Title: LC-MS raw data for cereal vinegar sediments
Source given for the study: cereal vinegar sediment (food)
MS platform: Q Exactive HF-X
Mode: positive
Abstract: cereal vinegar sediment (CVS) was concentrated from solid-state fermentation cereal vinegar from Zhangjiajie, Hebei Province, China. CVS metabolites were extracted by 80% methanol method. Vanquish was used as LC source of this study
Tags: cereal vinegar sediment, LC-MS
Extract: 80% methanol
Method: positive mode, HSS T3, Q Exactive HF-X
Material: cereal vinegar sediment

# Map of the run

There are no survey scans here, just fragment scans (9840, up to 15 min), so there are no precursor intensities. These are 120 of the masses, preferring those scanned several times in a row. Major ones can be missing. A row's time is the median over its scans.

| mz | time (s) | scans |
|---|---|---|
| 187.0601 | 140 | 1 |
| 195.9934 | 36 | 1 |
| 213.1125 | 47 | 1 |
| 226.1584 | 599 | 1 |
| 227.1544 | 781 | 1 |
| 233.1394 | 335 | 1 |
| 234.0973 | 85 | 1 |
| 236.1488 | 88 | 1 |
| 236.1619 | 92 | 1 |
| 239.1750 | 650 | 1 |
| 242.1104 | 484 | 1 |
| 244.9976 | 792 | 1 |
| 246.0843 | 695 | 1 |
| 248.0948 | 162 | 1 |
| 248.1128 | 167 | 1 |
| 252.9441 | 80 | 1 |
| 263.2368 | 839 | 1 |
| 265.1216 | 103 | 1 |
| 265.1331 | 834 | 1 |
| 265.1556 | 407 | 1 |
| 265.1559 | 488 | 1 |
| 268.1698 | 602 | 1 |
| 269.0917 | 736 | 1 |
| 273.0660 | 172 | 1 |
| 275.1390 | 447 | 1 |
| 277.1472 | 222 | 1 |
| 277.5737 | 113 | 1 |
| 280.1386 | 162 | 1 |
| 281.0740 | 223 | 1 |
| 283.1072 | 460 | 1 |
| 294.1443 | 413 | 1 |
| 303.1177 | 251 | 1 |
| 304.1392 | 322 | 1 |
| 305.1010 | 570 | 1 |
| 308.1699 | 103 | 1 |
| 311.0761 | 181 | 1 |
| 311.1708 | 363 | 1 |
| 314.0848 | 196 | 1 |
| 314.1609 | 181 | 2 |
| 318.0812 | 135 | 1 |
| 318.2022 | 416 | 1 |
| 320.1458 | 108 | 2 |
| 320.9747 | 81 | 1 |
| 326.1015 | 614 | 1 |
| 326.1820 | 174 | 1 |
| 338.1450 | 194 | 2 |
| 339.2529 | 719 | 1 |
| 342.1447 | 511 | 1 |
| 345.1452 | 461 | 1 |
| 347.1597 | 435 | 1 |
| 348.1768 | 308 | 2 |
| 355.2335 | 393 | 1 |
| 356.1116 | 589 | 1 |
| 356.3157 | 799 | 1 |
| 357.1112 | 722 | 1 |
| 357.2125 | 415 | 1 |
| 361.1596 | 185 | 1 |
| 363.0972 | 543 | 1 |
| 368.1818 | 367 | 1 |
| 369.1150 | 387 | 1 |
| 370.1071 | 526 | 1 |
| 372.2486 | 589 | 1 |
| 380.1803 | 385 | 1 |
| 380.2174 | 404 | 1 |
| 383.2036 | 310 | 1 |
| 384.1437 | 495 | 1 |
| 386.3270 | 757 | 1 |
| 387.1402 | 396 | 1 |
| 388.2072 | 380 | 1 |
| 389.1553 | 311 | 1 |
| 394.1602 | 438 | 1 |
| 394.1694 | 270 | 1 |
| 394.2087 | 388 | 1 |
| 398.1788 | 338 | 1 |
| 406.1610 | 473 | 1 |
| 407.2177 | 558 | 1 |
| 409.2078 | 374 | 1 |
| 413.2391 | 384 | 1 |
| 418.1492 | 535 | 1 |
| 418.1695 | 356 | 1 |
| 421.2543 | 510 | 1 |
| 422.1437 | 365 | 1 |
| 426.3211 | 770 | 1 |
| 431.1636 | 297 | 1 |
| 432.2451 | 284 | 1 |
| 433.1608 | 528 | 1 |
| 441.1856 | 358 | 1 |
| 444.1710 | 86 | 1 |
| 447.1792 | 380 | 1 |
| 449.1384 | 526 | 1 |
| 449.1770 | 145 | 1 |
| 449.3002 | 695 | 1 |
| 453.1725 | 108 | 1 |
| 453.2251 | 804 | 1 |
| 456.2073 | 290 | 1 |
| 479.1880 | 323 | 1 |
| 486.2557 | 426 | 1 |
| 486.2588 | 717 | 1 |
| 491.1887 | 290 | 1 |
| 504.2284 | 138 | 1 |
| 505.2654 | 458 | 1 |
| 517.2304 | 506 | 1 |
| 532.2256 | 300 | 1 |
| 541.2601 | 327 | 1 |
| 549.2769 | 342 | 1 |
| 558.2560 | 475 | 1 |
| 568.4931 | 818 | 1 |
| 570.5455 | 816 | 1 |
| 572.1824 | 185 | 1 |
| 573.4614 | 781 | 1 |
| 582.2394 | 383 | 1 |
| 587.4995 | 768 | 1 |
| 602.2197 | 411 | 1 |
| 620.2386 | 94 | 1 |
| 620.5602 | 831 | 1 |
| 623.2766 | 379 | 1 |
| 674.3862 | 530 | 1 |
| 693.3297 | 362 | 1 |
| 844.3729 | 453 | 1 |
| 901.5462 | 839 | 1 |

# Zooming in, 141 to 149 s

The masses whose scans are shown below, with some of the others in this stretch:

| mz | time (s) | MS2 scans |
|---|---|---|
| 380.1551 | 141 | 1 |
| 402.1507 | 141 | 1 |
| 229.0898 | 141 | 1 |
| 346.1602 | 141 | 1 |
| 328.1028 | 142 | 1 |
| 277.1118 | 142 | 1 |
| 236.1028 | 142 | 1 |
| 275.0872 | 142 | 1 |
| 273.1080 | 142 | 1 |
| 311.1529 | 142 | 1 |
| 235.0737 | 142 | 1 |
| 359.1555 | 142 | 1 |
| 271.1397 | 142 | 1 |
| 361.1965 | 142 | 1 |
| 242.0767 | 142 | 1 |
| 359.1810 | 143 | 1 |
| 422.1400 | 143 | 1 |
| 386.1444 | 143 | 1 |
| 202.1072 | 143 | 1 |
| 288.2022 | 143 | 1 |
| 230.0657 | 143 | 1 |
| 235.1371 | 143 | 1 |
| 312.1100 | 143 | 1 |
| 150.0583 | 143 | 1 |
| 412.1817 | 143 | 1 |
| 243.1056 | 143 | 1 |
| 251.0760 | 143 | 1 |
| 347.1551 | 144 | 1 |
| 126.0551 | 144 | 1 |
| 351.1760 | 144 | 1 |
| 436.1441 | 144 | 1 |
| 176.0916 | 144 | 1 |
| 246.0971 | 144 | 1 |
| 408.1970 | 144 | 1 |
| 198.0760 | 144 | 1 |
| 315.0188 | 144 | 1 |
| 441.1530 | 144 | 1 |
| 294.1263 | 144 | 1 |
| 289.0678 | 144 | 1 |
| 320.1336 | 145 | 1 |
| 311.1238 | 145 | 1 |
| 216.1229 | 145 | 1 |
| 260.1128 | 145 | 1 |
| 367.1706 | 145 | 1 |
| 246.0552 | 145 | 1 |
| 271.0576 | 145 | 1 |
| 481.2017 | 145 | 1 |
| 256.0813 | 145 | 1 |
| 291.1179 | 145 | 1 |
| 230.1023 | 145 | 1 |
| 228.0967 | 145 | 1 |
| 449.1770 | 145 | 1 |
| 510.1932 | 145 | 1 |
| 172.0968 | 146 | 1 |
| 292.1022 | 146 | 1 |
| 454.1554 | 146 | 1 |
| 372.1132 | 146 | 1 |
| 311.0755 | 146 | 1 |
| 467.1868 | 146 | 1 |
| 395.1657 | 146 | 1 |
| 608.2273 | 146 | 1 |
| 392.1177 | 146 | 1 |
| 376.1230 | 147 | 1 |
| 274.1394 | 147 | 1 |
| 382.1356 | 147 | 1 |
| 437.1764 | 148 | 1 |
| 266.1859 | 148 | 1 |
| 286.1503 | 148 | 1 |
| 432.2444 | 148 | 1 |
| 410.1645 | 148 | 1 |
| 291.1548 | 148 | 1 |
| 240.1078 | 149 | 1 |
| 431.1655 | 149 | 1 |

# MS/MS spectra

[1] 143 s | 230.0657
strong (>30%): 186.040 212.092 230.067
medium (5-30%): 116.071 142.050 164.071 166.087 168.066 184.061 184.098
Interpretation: Ion C9H12NO6+, likely [M+H]+ of C9H11NO6; structure open. This scan alone may not settle the call.
Fragment ions:
- 116.071 C5H10NO2+ (C4H2O4 lost)
- 142.050 C6H8NO3+ (C3H4O3 lost)
- 168.066 C8H10NO3+ (CH2O3 lost)
- 184.061 C8H10NO4+ (CH2O2 lost)
- 186.040 C7H8NO5+ (C2H4O lost)
- 230.067 C9H12NO6+ precursor
Ranked candidates for C9H11NO6 [M+H]+:
- 10% O=C(O)C=CC(=O)N1CC(O)CC1C(=O)O (in silico)
- 3% 6-amino-4-[(Z)-2-hydroxyethenyl]-2-oxohept-3-enedioic acid, NC(CC(C=CO)=CC(=O)C(=O)O)C(=O)O
- 87% not listed

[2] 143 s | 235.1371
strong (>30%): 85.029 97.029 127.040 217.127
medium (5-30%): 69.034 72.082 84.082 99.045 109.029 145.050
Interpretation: Tentative composition C10H20NO5+. The selected precursor is its M+1 isotope peak.

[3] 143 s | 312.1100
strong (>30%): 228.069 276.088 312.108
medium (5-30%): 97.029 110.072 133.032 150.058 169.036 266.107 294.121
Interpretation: Losses from the precursor: CH2O2 to 266.107, C6H10O5 to 150.058. By mass alone: 110.072 C5H8N3+, 97.029 C5H5O2+. Commonly read as 110.072 (histidine immonium), though other structures fit. No confident formula. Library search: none.

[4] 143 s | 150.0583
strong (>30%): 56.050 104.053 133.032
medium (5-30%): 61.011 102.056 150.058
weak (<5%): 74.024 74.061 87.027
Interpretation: Putatively Methionine (C5H11NO2S, [M+H]+): CSCCC(N)C(=O)O.
Fragment ions:
- 56.050 C3H6N+ (C2H6O2S lost)
- 61.011 C2H5S+ (C3H7NO2 lost)
- 74.024 C2H4NO2+ (C3H8S lost)
- 74.061 C3H8NO+ (C2H4OS lost)
- 87.027 C4H7S+ (CH5NO2 lost)
- 102.056 C4H8NO2+ (CH4S lost)
- 104.053 C4H10NS+ (CH2O2 lost)
- 133.032 C5H9O2S+ (NH3 lost)
- 150.058 C5H12NO2S+ precursor

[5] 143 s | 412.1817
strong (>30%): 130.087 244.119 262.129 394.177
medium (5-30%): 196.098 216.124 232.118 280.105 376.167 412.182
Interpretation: Ion C16H30NO11+, likely [M+H]+ of C16H29NO11; structure open. Likely class: Carboxylic acids and derivatives.
Fragment ions:
- 130.087 C6H12NO2+
- 196.098 C10H14NO3+
- 216.124 C10H18NO4+ (C6H12O7 lost)
- 232.118 C10H18NO5+ (C6H12O6 lost)
- 244.119 C11H18NO5+ (C5H12O6 lost)
- 262.129 C11H20NO6+ (C5H10O5 lost)
- 412.182 C16H30NO11+ precursor

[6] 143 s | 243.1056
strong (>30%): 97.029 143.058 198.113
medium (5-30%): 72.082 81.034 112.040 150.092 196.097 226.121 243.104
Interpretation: Tentative composition C11H16NO5+. The selected precursor is its M+1 isotope peak.

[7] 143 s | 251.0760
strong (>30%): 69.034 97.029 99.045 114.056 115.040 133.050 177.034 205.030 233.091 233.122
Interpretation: By mass alone: 133.050 C5H9O4+, 115.040 C5H7O3+, 114.056 C5H8NO2+, 99.045 C5H7O2+, 97.029 C5H5O2+, 69.034 C4H5O+. No confident formula. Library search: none.

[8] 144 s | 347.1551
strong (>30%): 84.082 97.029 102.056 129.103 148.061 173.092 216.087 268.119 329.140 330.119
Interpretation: By mass alone: 173.092 C7H13N2O3+, 129.103 C6H13N2O+, 102.056 C4H8NO2+, 97.029 C5H5O2+, 84.082 C5H10N+. Commonly read as 84.082 (lysine or pipecolate immonium), though other structures fit. No confident formula. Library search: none.

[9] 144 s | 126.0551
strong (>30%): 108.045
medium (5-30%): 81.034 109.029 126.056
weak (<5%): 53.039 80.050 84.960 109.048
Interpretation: Composition C6H8NO2+; not identified further. Likely class: Phenols.
Fragment ions:
- 81.034 C5H5O+ (CH3NO lost)
- 108.045 C6H6NO+ (H2O lost)
- 109.029 C6H5O2+ (NH3 lost)
- 126.056 C6H8NO2+ precursor

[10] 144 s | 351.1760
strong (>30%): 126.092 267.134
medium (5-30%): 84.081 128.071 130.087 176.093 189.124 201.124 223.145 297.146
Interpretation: Ion C14H27N2O8+, likely [M+H]+ of C14H26N2O8; structure open.
Fragment ions:
- 84.081 C5H10N+
- 126.092 C7H12NO+
- 128.071 C6H10NO2+
- 130.087 C6H12NO2+
- 176.093 C7H14NO4+ (C7H13NO4 lost)
- 189.124 C8H17N2O3+ (C6H10O5 lost)
- 201.124 C9H17N2O3+ (C5H10O5 lost)
- 223.145 C12H19N2O2+
- 267.134 C13H19N2O4+
- 297.146 C14H21N2O5+ (3 H2O lost)

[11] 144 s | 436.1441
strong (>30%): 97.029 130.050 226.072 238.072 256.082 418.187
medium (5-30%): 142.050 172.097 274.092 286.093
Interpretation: Composition C17H26NO12+; not identified further.
Fragment ions:
- 97.029 C5H5O2+
- 130.050 C5H8NO3+
- 142.050 C6H8NO3+
- 172.097 C8H14NO3+
- 226.072 C10H12NO5+
- 238.072 C11H12NO5+ (C6H14O7 lost)
- 256.082 C11H14NO6+ (C6H12O6 lost)
- 286.093 C12H16NO7+ (C5H10O5 lost)

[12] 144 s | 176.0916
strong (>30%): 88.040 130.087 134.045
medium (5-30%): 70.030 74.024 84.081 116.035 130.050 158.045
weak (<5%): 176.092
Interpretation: Ion C7H14NO4+, likely [M+H]+ of C7H13NO4; structure open. Likely class: Carboxylic acids and derivatives.
Fragment ions:
- 70.030 C3H4NO+ (C4H10O3 lost)
- 74.024 C2H4NO2+ (C5H10O2 lost)
- 84.081 C5H10N+ (C2H4O4 lost)
- 88.040 C3H6NO2+ (C4H8O2 lost)
- 116.035 C4H6NO3+ (C3H8O lost)
- 130.050 C5H8NO3+ (C2H6O lost)
- 130.087 C6H12NO2+ (CH2O2 lost)
- 134.045 C4H8NO4+ (C3H6 lost)
- 176.092 C7H14NO4+ precursor
Ranked candidates for C7H13NO4 [M+H]+:
- 18% 2-(propan-2-ylamino)butanedioic acid, CC(C)NC(CC(=O)O)C(=O)O
- 82% not listed

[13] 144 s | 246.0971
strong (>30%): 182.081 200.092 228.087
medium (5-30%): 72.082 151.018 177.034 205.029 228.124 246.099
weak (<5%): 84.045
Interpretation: Ion C10H16NO6+, likely [M+H]+ of C10H15NO6; structure open. Likely class: Carboxylic acids and derivatives.
Fragment ions:
- 72.082 C4H10N+ (C6H6O6 lost)
- 84.045 C4H6NO+ (C6H10O5 lost)
- 182.081 C9H12NO3+ (CH2O2 + H2O lost)
- 200.092 C9H14NO4+ (CH2O2 lost)
- 228.087 C10H14NO5+ (H2O lost)
- 246.099 C10H16NO6+ precursor

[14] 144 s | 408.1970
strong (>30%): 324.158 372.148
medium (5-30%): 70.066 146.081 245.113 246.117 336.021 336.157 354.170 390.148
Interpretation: Tentative composition C16H30N3O9+. Another ion of the same compound would help confirm this. Much of the strong signal is not assigned to this ion.

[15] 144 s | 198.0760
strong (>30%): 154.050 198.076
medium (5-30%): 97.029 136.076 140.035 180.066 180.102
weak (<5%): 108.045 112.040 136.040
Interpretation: Composition C9H12NO4+; not identified further.
Fragment ions:
- 97.029 C5H5O2+ (C4H7NO2 lost)
- 108.045 C6H6NO+ (C3H6O3 lost)
- 112.040 C5H6NO2+ (C4H6O2 lost)
- 136.040 C7H6NO2+ (C2H6O2 lost)
- 136.076 C8H10NO+ (CH2O3 lost)
- 140.035 C6H6NO3+ (C3H6O lost)
- 154.050 C7H8NO3+ (C2H4O lost)
- 180.066 C9H10NO3+ (H2O lost)
- 198.076 C9H12NO4+ precursor

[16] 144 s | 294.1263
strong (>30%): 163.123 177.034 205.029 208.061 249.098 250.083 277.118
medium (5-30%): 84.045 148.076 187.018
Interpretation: By mass alone: 163.123 C10H15N2+, 148.076 C9H10NO+, 84.045 C4H6NO+. Commonly read as 84.045 (glutamate or glutamine fragment), though other structures fit. No confident formula. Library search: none.

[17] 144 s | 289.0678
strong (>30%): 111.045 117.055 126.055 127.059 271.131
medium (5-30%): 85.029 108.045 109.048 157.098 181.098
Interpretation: By mass alone: 126.055 C6H8NO2+, 117.055 C5H9O3+, 111.045 C6H7O2+, 85.029 C4H5O2+. No confident formula. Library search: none.

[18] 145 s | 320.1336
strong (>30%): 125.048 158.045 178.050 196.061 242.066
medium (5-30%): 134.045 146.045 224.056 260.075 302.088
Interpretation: Tentative composition C13H22NO8+.
Fragment ions:
- 125.048 C6H7NO2+•
- 134.045 C4H8NO4+ (C9H14O4 lost)
- 146.045 C5H8NO4+ (C8H14O4 lost)
- 158.045 C6H8NO4+ (C7H14O4 lost)
- 224.056 C10H10NO5+

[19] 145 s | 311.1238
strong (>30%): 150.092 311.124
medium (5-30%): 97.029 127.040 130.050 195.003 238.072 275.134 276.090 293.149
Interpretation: Ion C14H19N2O6+, likely [M+H]+ of C14H18N2O6; structure open.
Fragment ions:
- 97.029 C5H5O2+
- 127.040 C6H7O3+ (C8H12N2O3 lost)
- 130.050 C5H8NO3+ (C9H11NO3 lost)
- 150.092 C9H12NO+ (C5H7NO5 lost)
- 238.072 C11H12NO5+ (C3H7NO lost)
- 311.124 C14H19N2O6+ precursor

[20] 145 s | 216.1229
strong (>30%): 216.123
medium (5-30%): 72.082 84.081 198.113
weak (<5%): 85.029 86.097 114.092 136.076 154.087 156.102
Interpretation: Composition C10H18NO4+; not identified further.
Fragment ions:
- 72.082 C4H10N+ (C6H8O4 lost)
- 84.081 C5H10N+ (C5H8O4 lost)
- 85.029 C4H5O2+ (C6H13NO2 lost)
- 86.097 C5H12N+ (C5H6O4 lost)
- 114.092 C6H12NO+ (C4H6O3 lost)
- 136.076 C8H10NO+
- 154.087 C8H12NO2+ (C2H6O2 lost)
- 156.102 C8H14NO2+ (C2H4O2 lost)
- 198.113 C10H16NO3+ (H2O lost)
- 216.123 C10H18NO4+ precursor

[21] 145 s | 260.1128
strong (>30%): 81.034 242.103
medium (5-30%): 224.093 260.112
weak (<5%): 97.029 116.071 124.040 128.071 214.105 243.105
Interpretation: Composition C11H18NO6+; not identified further. Likely class: Organooxygen compounds.
Fragment ions:
- 81.034 C5H5O+ (C6H13NO5 lost)
- 128.071 C6H10NO2+ (C5H8O4 lost)
- 224.093 C11H14NO4+ (2 H2O lost)
- 242.103 C11H16NO5+ (H2O lost)
- 260.112 C11H18NO6+ precursor

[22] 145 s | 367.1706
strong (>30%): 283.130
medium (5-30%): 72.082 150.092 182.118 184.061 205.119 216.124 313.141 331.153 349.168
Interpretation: Ion C14H27N2O9+, likely [M+H]+ of C14H26N2O9; structure open. Likely class: Carboxylic acids and derivatives.
Fragment ions:
- 72.082 C4H10N+
- 150.092 C9H12NO+
- 182.118 C10H16NO2+ (C4H11NO7 lost)
- 184.061 C8H10NO4+
- 205.119 C8H17N2O4+ (C6H10O5 lost)
- 216.124 C10H18NO4+ (C4H9NO5 lost)
- 283.130 C13H19N2O5+
- 313.141 C14H21N2O6+ (3 H2O lost)
- 331.153 C14H23N2O7+ (2 H2O lost)

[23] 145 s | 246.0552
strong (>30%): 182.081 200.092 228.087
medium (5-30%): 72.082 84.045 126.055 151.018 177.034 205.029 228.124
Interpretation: By mass alone: 126.055 C6H8NO2+, 84.045 C4H6NO+, 72.082 C4H10N+. No confident formula. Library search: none.

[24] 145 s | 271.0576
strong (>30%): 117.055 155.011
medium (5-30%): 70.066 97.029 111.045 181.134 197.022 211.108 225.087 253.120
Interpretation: By mass alone: 117.055 C5H9O3+, 111.045 C6H7O2+, 97.029 C5H5O2+, 70.066 C4H8N+. No confident formula. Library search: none.

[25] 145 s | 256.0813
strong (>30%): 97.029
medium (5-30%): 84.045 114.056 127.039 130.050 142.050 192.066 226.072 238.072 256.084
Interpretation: Composition C11H14NO6+; not identified further.
Fragment ions:
- 84.045 C4H6NO+ (C7H8O5 lost)
- 97.029 C5H5O2+ (C6H9NO4 lost)
- 114.056 C5H8NO2+ (C6H6O4 lost)
- 127.039 C6H7O3+ (C5H7NO3 lost)
- 130.050 C5H8NO3+ (C6H6O3 lost)
- 142.050 C6H8NO3+ (C5H6O3 lost)
- 192.066 C10H10NO3+ (CH2O2 + H2O lost)
- 226.072 C10H12NO5+ (CH2O lost)
- 238.072 C11H12NO5+ (H2O lost)
- 256.084 C11H14NO6+ precursor

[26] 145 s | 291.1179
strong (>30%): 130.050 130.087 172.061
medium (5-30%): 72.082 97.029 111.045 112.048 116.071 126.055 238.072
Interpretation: Tentative composition C11H19N2O7+. Another ion of the same compound would help confirm this.
Fragment ions:
- 72.082 C4H10N+
- 97.029 C5H5O2+ (C6H14N2O5 lost)
- 111.045 C6H7O2+ (C5H12N2O5 lost)
- 116.071 C5H10NO2+ (C6H9NO5 lost)
- 126.055 C6H8NO2+ (C5H11NO5 lost)
- 130.050 C5H8NO3+ (C6H11NO4 lost)
- 130.087 C6H12NO2+ (C5H7NO5 lost)
- 172.061 C7H10NO4+ (C4H9NO3 lost)
- 238.072 C11H12NO5+ (2 H2O + NH3 lost)

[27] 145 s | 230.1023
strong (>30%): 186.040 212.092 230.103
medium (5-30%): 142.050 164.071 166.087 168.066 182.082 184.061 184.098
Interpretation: Ion C10H16NO5+, likely [M+H]+ of C10H15NO5; structure open.
Fragment ions:
- 142.050 C6H8NO3+ (C4H8O2 lost)
- 164.071 C9H10NO2+
- 166.087 C9H12NO2+ (CH2O2 + H2O lost)
- 168.066 C8H10NO3+ (C2H6O2 lost)
- 182.082 C9H12NO3+ (CH4O2 lost)
- 184.061 C8H10NO4+ (C2H6O lost)
- 184.098 C9H14NO3+ (CH2O2 lost)
- 186.040 C7H8NO5+ (C3H8 lost)
- 212.092 C10H14NO4+ (H2O lost)
- 230.103 C10H16NO5+ precursor

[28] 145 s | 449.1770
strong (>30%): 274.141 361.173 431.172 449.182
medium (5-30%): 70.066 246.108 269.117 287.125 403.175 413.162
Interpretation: Losses from the precursor: CH2O2 to 403.175, C6H10O5 to 287.125. No confident formula. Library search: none.

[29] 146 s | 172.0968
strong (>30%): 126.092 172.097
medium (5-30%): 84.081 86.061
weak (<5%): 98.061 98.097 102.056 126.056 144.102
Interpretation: Composition C8H14NO3+; not identified further. Likely class: Carboxylic acids and derivatives.
Fragment ions:
- 84.081 C5H10N+ (C3H4O3 lost)
- 86.061 C4H8NO+ (C4H6O2 lost)
- 98.097 C6H12N+ (C2H2O3 lost)
- 126.056 C6H8NO2+ (C2H6O lost)
- 126.092 C7H12NO+ (CH2O2 lost)
- 144.102 C7H14NO2+ (CO lost)
- 172.097 C8H14NO3+ precursor

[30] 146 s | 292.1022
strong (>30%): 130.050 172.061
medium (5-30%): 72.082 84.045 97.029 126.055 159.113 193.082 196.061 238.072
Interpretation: Composition C11H18NO8+; not identified further.
Fragment ions:
- 72.082 C4H10N+
- 84.045 C4H6NO+
- 97.029 C5H5O2+ (C6H13NO6 lost)
- 126.055 C6H8NO2+ (C5H10O6 lost)
- 130.050 C5H8NO3+ (C6H10O5 lost)
- 172.061 C7H10NO4+ (C4H8O4 lost)
- 196.061 C9H10NO4+
- 238.072 C11H12NO5+ (3 H2O lost)

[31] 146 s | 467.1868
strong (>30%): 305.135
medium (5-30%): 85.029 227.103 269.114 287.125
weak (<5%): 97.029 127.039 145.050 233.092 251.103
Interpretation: Composition C18H31N2O12+; not identified further.
Fragment ions:
- 85.029 C4H5O2+
- 227.103 C10H15N2O4+
- 251.103 C12H15N2O4+
- 269.114 C12H17N2O5+ (C6H14O7 lost)
- 287.125 C12H19N2O6+ (C6H12O6 lost)
- 305.135 C12H21N2O7+ (C6H10O5 lost)

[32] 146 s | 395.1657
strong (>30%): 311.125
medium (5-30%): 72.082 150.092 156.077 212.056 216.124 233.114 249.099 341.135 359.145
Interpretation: Ion C15H27N2O10+, likely [M+H]+ of C15H26N2O10; structure open.
Fragment ions:
- 72.082 C4H10N+
- 150.092 C9H12NO+
- 212.056 C9H10NO5+
- 216.124 C10H18NO4+ (C5H9NO6 lost)
- 233.114 C9H17N2O5+ (C6H10O5 lost)
- 249.099 C10H17O7+ (C5H10N2O3 lost)
- 311.125 C14H19N2O6+
- 341.135 C15H21N2O7+ (3 H2O lost)
- 359.145 C15H23N2O8+ (2 H2O lost)
Ranked candidates for C15H26N2O10 [M+H]+:
- 15% CC(C)C(NCC1(O)OCC(O)C(O)C1O)C(=O)NC(CC(=O)O)C(=O)O
- 85% not listed

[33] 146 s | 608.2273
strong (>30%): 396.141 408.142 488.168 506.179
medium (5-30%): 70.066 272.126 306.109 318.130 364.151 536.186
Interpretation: Tentative formulas, best first: C28H38N3O10S+ 0.12. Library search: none.

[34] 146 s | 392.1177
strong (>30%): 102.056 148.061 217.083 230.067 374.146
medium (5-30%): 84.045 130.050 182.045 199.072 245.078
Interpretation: Losses from the precursor: C6H10O5 to 230.067. By mass alone: 148.061 C5H10NO4+, 130.050 C5H8NO3+, 102.056 C4H8NO2+, 84.045 C4H6NO+. No confident formula. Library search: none.

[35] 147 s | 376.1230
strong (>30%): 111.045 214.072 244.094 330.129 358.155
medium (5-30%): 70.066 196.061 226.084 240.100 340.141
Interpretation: Losses from the precursor: C6H10O5 to 214.072, C6H12O6 to 196.061. By mass alone: 111.045 C6H7O2+, 70.066 C4H8N+. Commonly read as 70.066 (proline immonium), though other structures fit. No confident formula. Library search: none.

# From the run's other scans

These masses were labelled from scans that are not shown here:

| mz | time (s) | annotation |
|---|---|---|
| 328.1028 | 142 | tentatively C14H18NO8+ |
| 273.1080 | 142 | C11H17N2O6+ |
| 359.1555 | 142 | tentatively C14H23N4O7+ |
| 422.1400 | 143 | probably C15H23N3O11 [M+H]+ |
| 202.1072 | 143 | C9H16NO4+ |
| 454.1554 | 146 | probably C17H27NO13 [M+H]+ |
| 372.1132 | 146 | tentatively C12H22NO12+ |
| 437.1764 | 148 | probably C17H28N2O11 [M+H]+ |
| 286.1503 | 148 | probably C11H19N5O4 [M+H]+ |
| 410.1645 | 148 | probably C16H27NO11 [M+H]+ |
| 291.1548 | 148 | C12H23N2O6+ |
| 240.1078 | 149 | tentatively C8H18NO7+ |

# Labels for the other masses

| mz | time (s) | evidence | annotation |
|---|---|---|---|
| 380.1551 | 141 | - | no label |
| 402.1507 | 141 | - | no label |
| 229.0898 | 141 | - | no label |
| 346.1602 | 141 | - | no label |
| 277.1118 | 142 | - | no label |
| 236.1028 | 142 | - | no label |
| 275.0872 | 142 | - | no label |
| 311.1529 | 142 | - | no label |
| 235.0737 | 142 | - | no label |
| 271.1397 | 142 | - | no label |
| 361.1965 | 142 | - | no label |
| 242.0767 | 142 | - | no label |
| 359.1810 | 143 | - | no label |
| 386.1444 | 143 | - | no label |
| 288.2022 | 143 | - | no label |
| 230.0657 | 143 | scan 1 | probably C9H11NO6 [M+H]+ |
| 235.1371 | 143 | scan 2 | perhaps an isotope peak of C10H20NO5+ |
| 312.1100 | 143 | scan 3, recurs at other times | no label (perhaps background, or a peak's tail) |
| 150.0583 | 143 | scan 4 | putatively Methionine, C5H11NO2S [M+H]+ |
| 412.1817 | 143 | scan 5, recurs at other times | probably C16H29NO11 [M+H]+ (perhaps background, or a peak's tail) |
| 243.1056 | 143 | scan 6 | perhaps an isotope peak of C11H16NO5+ |
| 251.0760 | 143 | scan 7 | no label |
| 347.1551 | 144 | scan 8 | no label |
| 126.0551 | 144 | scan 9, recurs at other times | C6H8NO2+ (perhaps background, or a peak's tail) |
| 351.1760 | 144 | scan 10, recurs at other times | probably C14H26N2O8 [M+H]+ (perhaps background, or a peak's tail) |
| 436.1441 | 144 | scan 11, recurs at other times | C17H26NO12+ (perhaps background, or a peak's tail) |
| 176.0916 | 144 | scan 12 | probably C7H13NO4 [M+H]+ |
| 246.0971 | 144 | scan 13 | probably C10H15NO6 [M+H]+ |
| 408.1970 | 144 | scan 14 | tentatively C16H30N3O9+ (the spectrum may be mixed) |
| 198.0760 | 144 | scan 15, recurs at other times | C9H12NO4+ (perhaps background, or a peak's tail) |
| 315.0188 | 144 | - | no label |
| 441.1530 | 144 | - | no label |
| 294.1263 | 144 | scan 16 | no label |
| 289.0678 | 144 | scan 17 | no label |
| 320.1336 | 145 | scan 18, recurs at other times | tentatively C13H22NO8+ (perhaps background, or a peak's tail) |
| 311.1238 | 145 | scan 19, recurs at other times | probably C14H18N2O6 [M+H]+ (perhaps background, or a peak's tail) |
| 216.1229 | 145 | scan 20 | C10H18NO4+ |
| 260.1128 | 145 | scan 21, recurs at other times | C11H18NO6+ (perhaps background, or a peak's tail) |
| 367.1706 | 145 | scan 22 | probably C14H26N2O9 [M+H]+ |
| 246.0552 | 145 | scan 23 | no label |
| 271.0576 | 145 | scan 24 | no label |
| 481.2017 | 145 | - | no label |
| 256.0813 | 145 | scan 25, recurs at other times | C11H14NO6+ (perhaps background, or a peak's tail) |
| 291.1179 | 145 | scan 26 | tentatively C11H19N2O7+ |
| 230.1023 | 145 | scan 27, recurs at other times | probably C10H15NO5 [M+H]+ (perhaps background, or a peak's tail) |
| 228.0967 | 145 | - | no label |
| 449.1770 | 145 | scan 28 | no label |
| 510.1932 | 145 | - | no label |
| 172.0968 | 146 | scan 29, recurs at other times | C8H14NO3+ (perhaps background, or a peak's tail) |
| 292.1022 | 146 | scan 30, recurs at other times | C11H18NO8+ (perhaps background, or a peak's tail) |
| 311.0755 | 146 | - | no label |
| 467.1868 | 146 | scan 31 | C18H31N2O12+ |
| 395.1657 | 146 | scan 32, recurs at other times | probably C15H26N2O10 [M+H]+ (perhaps background, or a peak's tail) |
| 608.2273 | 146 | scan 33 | no label |
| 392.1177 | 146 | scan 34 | no label |
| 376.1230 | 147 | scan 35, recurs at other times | no label (perhaps background, or a peak's tail) |
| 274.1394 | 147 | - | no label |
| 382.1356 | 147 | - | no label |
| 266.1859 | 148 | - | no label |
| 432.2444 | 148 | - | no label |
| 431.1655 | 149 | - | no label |